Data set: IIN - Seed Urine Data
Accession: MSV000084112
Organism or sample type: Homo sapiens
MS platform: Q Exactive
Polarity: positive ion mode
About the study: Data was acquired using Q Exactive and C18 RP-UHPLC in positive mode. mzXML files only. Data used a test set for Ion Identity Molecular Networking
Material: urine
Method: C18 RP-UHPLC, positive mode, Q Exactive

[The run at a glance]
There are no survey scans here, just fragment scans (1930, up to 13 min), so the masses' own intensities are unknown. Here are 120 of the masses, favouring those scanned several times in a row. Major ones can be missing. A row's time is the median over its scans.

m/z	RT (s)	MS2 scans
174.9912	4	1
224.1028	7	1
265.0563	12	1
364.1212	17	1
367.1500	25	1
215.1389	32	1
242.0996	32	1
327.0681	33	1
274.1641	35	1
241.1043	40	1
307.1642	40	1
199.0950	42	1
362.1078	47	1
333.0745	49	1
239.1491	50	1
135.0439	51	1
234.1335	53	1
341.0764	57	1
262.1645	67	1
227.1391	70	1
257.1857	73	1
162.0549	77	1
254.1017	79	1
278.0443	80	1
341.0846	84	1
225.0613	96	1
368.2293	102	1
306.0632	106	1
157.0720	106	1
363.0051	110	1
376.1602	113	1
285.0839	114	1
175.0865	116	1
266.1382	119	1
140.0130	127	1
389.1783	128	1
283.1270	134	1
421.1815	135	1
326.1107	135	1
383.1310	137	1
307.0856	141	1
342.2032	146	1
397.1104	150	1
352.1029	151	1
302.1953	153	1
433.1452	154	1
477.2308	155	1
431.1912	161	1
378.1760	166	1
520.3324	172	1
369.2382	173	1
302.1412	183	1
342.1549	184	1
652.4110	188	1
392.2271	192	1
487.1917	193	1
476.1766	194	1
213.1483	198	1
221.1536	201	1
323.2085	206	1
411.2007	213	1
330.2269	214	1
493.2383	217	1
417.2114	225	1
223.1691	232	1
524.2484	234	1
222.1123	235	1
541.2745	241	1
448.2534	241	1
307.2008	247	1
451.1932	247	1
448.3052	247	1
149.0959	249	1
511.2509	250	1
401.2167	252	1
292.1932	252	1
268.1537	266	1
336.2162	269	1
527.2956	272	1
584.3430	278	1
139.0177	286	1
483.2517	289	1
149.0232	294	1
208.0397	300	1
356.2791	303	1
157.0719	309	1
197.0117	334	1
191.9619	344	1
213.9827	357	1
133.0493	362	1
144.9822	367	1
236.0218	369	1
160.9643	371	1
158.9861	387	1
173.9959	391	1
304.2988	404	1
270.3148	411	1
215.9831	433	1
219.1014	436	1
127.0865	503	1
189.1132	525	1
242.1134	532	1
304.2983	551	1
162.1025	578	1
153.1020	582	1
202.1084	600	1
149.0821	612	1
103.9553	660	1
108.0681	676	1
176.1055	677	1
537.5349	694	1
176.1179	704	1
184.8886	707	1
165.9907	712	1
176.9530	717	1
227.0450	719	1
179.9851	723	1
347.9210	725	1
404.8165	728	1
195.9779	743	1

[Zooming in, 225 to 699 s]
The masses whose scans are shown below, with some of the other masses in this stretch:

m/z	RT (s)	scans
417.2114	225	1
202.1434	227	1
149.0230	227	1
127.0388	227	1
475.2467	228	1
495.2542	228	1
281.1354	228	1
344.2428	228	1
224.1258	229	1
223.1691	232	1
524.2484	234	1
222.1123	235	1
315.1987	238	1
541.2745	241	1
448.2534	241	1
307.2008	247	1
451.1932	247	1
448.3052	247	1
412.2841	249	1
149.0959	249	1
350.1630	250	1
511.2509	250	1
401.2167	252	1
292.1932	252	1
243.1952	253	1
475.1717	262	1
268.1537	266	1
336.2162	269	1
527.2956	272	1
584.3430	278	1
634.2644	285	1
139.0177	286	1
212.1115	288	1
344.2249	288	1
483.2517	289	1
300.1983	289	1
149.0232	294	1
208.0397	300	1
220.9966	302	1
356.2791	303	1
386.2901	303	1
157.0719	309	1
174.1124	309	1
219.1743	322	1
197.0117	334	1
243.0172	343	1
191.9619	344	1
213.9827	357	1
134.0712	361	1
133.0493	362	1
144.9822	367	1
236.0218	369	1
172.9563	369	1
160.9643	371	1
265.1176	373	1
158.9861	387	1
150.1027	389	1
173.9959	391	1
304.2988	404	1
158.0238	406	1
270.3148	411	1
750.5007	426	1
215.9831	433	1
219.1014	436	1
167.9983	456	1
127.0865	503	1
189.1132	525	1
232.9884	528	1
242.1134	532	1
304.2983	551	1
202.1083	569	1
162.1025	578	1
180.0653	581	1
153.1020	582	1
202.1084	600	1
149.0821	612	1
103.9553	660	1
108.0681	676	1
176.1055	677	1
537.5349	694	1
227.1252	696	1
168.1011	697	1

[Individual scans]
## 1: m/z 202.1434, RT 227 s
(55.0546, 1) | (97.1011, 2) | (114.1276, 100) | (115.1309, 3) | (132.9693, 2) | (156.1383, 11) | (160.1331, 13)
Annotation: Likely N-Acetylaminooctanoic acid, CCCCCCC(NC(C)=O)C(=O)O (C10H19NO3, [M+H]+).
Peak formulas, by exact mass:
- m/z 114.1276 C7H16N+
- m/z 156.1383 C9H18NO+
- m/z 160.1331 C8H18NO2+
Ranked candidates for C10H19NO3 [M+H]+:
- N-Acetylaminooctanoic acid, CCCCCCC(NC(C)=O)C(=O)O: 0.73
- none of these: 0.27

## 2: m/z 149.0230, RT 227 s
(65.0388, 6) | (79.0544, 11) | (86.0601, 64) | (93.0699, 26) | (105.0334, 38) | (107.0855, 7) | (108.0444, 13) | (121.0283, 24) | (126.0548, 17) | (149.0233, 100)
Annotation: The ion is C8H5O3+. A better scan would help confirm this.

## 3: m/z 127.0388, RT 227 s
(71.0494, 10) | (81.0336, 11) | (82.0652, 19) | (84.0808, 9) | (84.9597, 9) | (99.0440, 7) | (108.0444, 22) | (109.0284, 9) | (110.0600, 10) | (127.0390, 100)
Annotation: Mass differences fit H2O to 109.0284, CO to 99.0440, CH2O2 to 81.0336. By mass alone: 109.0284 C6H5O2+, 99.0440 C5H7O2+, 81.0336 C5H5O+, 71.0494 C4H7O+.

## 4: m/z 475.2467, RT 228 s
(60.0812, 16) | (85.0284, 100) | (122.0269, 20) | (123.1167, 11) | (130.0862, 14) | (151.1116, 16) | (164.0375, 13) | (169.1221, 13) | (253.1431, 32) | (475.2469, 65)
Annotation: Likely formula C22H38N2O7S ([M+H]+, ion C22H39N2O7S+).
Peak formulas, by exact mass:
- m/z 60.0812 C3H10N+
- m/z 85.0284 C4H5O2+
- m/z 122.0269 C3H8NO2S+
- m/z 123.1167 C9H15+
- m/z 130.0862 C6H12NO2+
- m/z 151.1116 C10H15O+
- m/z 164.0375 C5H10NO3S+
- m/z 169.1221 C10H17O2+
- m/z 253.1431 C14H21O4+
- m/z 475.2469 precursor
Ranked candidates for C22H38N2O7S [M+H]+:
- CCCCCC=CC(CC(=O)OC(CC(=O)[O-])C[N+](C)(C)C)SCC(NC(C)=O)C(=O)O (in silico): 0.15
- none of these: 0.85

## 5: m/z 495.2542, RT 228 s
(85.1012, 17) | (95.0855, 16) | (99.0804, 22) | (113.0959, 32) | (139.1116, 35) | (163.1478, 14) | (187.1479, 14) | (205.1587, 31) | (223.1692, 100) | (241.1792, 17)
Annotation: Tentative formulas, best first: C21H39N2O11+ 0.50. By mass alone: 163.1478 C12H19+, 139.1116 C9H15O+, 113.0959 C7H13O+, 99.0804 C6H11O+, 95.0855 C7H11+, 85.1012 C6H13+.

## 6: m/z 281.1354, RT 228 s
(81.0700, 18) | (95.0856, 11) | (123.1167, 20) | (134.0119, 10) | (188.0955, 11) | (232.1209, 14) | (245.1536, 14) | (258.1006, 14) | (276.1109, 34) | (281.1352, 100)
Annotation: Best ion formula, uncertain: C13H22NaO5+. This ion alone may not settle the call.

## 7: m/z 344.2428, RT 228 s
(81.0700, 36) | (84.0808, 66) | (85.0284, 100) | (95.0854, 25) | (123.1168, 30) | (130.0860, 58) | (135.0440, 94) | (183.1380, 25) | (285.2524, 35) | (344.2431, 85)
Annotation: Tentatively the lipid CAR 11:1;O (C18H33NO5, [M+H]+). A better scan would help confirm this.
Peak formulas, by exact mass:
- m/z 81.0700 C6H9+
- m/z 84.0808 C5H10N+
- m/z 85.0284 C4H5O2+
- m/z 95.0854 C7H11+
- m/z 123.1168 C9H15+
- m/z 130.0860 C6H12NO2+
- m/z 135.0440 C8H7O2+
- m/z 183.1380 C11H19O2+
- m/z 344.2431 precursor

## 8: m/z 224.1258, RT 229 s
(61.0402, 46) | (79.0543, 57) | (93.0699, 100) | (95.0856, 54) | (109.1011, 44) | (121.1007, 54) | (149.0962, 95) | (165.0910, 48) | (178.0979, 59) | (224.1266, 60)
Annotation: Comes out with scan 1, and together they fit one molecule, C10H19NO3, as [M+H]+ there and [M+Na]+ here. Tentatively N-Acetylaminooctanoic acid, CCCCCCC(NC(C)=O)C(=O)O (C10H19NO3, [M+Na]+). Class: Carboxylic acids and derivatives. This ion alone may not settle the call.
Peak formulas, by exact mass:
- m/z 79.0543 C6H7+
- m/z 93.0699 C7H9+
- m/z 95.0856 C7H11+
- m/z 109.1011 C8H13+
- m/z 121.1007 C9H13+
- m/z 149.0962 C10H13O+
- m/z 165.0910 C10H13O2+
- m/z 224.1266 precursor

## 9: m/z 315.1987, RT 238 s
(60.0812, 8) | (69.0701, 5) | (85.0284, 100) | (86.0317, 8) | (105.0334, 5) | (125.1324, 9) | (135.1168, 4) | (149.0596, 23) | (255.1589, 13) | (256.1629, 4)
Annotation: Tentative formulas, best first: C17H31O3S+ 0.12. By mass alone: 125.1324 C9H17+, 85.0284 C4H5O2+, 60.0812 C3H10N+. Commonly read as 85.0284 (the acylcarnitine marker), though other structures fit.

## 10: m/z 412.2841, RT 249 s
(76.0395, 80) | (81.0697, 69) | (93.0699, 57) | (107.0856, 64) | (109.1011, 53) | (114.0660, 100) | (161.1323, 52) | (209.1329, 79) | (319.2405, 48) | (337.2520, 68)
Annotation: Likely formula C26H41NO5 ([M+H-2H2O]+, ion C26H38NO3+).
Peak formulas, by exact mass:
- m/z 76.0395 C2H6NO2+
- m/z 81.0697 C6H9+
- m/z 93.0699 C7H9+
- m/z 107.0856 C8H11+
- m/z 109.1011 C8H13+
- m/z 161.1323 C12H17+
- m/z 209.1329 C16H17+
- m/z 319.2405 C24H31+
- m/z 337.2520 C24H33O+

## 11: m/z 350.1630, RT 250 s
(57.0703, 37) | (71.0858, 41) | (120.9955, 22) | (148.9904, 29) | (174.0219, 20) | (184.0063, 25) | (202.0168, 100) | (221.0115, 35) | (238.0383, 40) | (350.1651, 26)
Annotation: Likely formula C15H27NO6S ([M+H]+, ion C15H28NO6S+). Class: Carboxylic acids and derivatives.
Peak formulas, by exact mass:
- m/z 57.0703 C4H9+
- m/z 71.0858 C5H11+
- m/z 120.9955 C3H5O3S+
- m/z 148.9904 C4H5O4S+
- m/z 174.0219 C6H8NO3S+
- m/z 184.0063 C7H6NO3S+
- m/z 221.0115 C7H9O6S+
- m/z 238.0383 C7H12NO6S+
- m/z 350.1651 precursor

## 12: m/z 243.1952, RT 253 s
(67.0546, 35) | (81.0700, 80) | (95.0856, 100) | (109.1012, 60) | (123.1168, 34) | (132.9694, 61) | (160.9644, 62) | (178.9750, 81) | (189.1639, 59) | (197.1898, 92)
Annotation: Likely formula C14H26O3 ([M+H]+, ion C14H27O3+).
Peak formulas, by exact mass:
- m/z 67.0546 C5H7+
- m/z 81.0700 C6H9+
- m/z 95.0856 C7H11+
- m/z 109.1012 C8H13+
- m/z 123.1168 C9H15+
- m/z 189.1639 C14H21+
- m/z 197.1898 C13H25O+
Ranked candidates for C14H26O3 [M+H]+:
- 13-keto myristic acid, CC(=O)CCCCCCCCCCCC(=O)O: 0.11
- none of these: 0.89

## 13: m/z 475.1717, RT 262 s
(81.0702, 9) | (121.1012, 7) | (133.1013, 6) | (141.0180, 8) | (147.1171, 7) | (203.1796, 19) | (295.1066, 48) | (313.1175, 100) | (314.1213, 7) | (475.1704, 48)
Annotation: Tentative formulas, best first: C23H27N2O9+ 0.16; C24H31N2O4S2+ 0.11. By mass alone: 147.1171 C11H15+, 133.1013 C10H13+, 121.1012 C9H13+, 81.0702 C6H9+.

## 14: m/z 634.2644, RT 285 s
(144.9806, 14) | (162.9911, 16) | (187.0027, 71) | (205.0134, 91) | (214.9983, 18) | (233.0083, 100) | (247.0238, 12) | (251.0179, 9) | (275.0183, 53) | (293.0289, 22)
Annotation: Tentative formulas, best first: C30H45NNaO10S+ 0.22.

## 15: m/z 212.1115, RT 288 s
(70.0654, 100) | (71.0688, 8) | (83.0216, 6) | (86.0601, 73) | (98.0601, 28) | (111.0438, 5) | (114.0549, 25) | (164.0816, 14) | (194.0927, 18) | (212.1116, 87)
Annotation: Likely formula C10H14N2O3 ([M+H]+, ion C10H15N2O3+). Class: Carboxylic acids and derivatives. What was isolated is the M+1 isotope of that ion.

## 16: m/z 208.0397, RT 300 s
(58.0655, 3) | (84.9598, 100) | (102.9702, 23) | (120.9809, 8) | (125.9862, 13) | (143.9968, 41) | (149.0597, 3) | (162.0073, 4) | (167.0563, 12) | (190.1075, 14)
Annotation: Probably not a sample metabolite as such: calcium adduct ion, CaC7H10N3O2+.

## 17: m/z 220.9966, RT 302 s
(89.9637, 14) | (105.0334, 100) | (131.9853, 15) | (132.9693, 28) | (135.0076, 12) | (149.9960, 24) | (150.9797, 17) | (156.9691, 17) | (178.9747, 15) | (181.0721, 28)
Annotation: Probably not a sample metabolite as such: iron adduct ion, FeC3H9N4O4+. A better scan would help confirm this.

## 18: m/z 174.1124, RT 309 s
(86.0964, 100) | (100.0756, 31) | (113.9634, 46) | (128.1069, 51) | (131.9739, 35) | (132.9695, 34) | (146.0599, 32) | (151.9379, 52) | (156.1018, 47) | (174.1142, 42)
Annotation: Likely formula C8H15NO3 ([M+H]+, ion C8H16NO3+).
Peak formulas, by exact mass:
- m/z 86.0964 C5H12N+
- m/z 100.0756 C5H10NO+
- m/z 128.1069 C7H14NO+
- m/z 156.1018 C8H14NO2+
- m/z 174.1142 precursor
Ranked candidates for C8H15NO3 [M+H]+:
- N-acetyl-l-leucine, CC(=O)NC(CC(C)C)C(=O)O: 0.23
- N-Acetyl-allo-isoleucine, CCC(C)C(NC(C)=O)C(=O)O: 0.07
- N-acetyl-d-norleucine, CCCCC(NC(C)=O)C(=O)O: 0.05
- none of these: 0.65

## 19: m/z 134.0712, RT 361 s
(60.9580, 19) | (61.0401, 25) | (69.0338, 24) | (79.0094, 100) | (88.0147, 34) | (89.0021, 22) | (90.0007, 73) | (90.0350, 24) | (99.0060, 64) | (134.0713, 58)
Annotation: Best ion formula, uncertain: C7H8N3+. The call may need more than this one scan. Some main peaks are unassigned, so the spectrum may be mixed.

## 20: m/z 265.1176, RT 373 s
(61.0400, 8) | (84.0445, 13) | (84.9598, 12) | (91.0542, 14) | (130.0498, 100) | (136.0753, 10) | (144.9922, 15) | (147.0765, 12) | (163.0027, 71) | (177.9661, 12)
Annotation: Likely Phenylacetylglutamine, NC(=O)CCC(NC(=O)Cc1ccccc1)C(=O)O (C13H16N2O4, [M+H]+). Class: Carboxylic acids and derivatives.
Peak formulas, by exact mass:
- m/z 84.0445 C4H6NO+
- m/z 91.0542 C7H7+ benzyl/tropylium
- m/z 130.0498 C5H8NO3+ (piece *C(CCC(N)=O)C(=O)O)
- m/z 136.0753 C8H10NO+ (piece *NC(=O)Cc1ccccc1)
- m/z 147.0765 C5H11N2O3+ (piece *NC(CCC(N)=O)C(=O)O)
Ranked candidates for C13H16N2O4 [M+H]+:
- Phenylacetylglutamine, NC(=O)CCC(NC(=O)Cc1ccccc1)C(=O)O: 0.90
- none of these: 0.10

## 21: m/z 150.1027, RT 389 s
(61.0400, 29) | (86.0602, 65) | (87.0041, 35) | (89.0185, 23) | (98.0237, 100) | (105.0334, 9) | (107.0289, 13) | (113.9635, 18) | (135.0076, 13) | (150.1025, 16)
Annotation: Unassigned.

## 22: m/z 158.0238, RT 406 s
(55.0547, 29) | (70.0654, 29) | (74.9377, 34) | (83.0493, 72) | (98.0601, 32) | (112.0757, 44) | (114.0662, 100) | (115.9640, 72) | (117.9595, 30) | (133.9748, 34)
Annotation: Reads as inorganic or metal-containing ion. A better scan would help confirm this.

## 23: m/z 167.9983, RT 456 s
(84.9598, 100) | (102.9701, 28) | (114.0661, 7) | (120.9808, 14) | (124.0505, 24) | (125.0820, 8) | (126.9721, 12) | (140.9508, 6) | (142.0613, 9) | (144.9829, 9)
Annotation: Reads as inorganic or metal-containing ion.

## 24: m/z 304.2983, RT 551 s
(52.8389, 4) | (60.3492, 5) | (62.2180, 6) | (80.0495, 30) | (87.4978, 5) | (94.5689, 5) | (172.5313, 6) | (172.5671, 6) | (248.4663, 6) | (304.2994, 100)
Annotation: The ion is C21H38N+. A better scan would help confirm this.

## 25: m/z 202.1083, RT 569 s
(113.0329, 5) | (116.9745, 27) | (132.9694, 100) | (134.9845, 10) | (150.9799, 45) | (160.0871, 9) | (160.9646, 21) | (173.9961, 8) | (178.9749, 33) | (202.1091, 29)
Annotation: The ion is C10H12N5+. A better scan would help confirm this. Some main peaks are unassigned, so the spectrum may be mixed.

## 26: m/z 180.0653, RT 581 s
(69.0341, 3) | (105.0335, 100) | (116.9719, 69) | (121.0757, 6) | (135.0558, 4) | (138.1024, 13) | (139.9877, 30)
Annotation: The ion is C9H10NO3+.

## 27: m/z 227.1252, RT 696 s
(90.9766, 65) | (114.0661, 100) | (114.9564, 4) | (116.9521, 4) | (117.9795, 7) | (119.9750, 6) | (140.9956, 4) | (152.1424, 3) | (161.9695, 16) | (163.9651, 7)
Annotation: Reads as inorganic or metal-containing ion.

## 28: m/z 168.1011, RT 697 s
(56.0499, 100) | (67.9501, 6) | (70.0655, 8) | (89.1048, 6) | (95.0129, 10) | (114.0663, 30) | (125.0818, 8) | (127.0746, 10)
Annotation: Tentative formulas, best first: C9H14NO2+ 0.33. By mass alone: 125.0818 C5H9N4+, 114.0663 C4H8N3O+, 95.0129 C5H3O2+, 70.0655 C4H8N+, 56.0499 C3H6N+.

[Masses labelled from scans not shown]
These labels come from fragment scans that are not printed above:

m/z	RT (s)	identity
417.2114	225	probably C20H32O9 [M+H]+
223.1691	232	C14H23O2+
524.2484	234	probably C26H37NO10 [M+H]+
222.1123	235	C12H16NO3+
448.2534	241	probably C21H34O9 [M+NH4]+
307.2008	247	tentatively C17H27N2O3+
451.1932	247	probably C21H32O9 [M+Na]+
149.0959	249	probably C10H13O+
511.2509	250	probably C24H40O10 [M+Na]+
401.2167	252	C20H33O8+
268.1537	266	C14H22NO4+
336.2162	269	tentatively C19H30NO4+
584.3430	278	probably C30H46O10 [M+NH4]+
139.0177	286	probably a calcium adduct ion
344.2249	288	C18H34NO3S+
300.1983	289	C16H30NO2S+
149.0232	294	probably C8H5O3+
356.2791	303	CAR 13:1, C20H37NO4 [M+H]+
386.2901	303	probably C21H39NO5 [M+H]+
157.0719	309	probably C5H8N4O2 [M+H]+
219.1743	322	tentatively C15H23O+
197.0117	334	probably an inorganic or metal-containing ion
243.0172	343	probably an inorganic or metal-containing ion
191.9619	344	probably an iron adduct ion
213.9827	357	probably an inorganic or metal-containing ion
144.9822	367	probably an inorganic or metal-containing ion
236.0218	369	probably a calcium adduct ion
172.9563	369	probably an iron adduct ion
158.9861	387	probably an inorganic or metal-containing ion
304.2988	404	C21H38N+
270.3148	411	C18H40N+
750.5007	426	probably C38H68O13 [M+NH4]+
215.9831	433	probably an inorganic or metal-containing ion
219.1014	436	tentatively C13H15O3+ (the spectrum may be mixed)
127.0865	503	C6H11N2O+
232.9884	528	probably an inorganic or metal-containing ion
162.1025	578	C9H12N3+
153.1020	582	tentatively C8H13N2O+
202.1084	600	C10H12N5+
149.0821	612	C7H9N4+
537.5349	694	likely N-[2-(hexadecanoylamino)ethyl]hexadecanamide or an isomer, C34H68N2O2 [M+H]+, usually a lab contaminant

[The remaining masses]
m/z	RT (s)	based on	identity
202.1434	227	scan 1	likely N-Acetylaminooctanoic acid, C10H19NO3 [M+H]+
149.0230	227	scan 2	probably C8H5O3+
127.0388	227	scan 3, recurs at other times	no label (perhaps background, or a peak's tail)
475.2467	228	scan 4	probably C22H38N2O7S [M+H]+
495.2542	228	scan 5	no label
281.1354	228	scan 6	tentatively C13H22NaO5+
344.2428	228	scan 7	tentatively CAR 11:1;O, C18H33NO5 [M+H]+
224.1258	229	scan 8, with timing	probably [M+Na]+ of the molecule that gives 202.1434 (likely N-Acetylaminooctanoic acid)
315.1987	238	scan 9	no label
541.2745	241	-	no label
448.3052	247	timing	probably [M+H]+ of the molecule that gives 412.2841 (C26H41NO5)
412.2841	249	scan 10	probably C26H41NO5 [M+H-2H2O]+
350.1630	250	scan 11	probably C15H27NO6S [M+H]+
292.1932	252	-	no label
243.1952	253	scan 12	probably C14H26O3 [M+H]+
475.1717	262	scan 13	no label
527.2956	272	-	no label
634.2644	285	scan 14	no label
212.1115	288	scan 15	perhaps an isotope peak of C10H15N2O3+
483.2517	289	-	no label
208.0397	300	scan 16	probably a calcium adduct ion
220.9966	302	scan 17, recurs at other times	probably an iron adduct ion (perhaps background, or a peak's tail)
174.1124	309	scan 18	probably C8H15NO3 [M+H]+
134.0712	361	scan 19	tentatively C7H8N3+ (the spectrum may be mixed)
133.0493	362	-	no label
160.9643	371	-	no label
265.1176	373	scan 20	likely Phenylacetylglutamine, C13H16N2O4 [M+H]+
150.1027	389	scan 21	no label
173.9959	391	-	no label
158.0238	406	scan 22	probably an inorganic or metal-containing ion
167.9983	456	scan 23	probably an inorganic or metal-containing ion
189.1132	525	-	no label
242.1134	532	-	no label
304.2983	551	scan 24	probably C21H38N+
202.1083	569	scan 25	probably C10H12N5+ (the spectrum may be mixed)
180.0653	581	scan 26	probably C9H10NO3+
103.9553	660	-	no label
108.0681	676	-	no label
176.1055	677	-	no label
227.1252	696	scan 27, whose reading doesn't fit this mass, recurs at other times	no label (perhaps background, or a peak's tail)
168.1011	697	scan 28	no label

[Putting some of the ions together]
- At 227 s, 2 masses probably come from one molecule, likely N-Acetylaminooctanoic acid (C10H19NO3): 202.1434 [M+H]+ and 224.1258 [M+Na]+.
- At 249 s, 2 masses probably come from one molecule, C26H41NO5: 412.2841 [M+H-2H2O]+ and 448.3052 [M+H]+.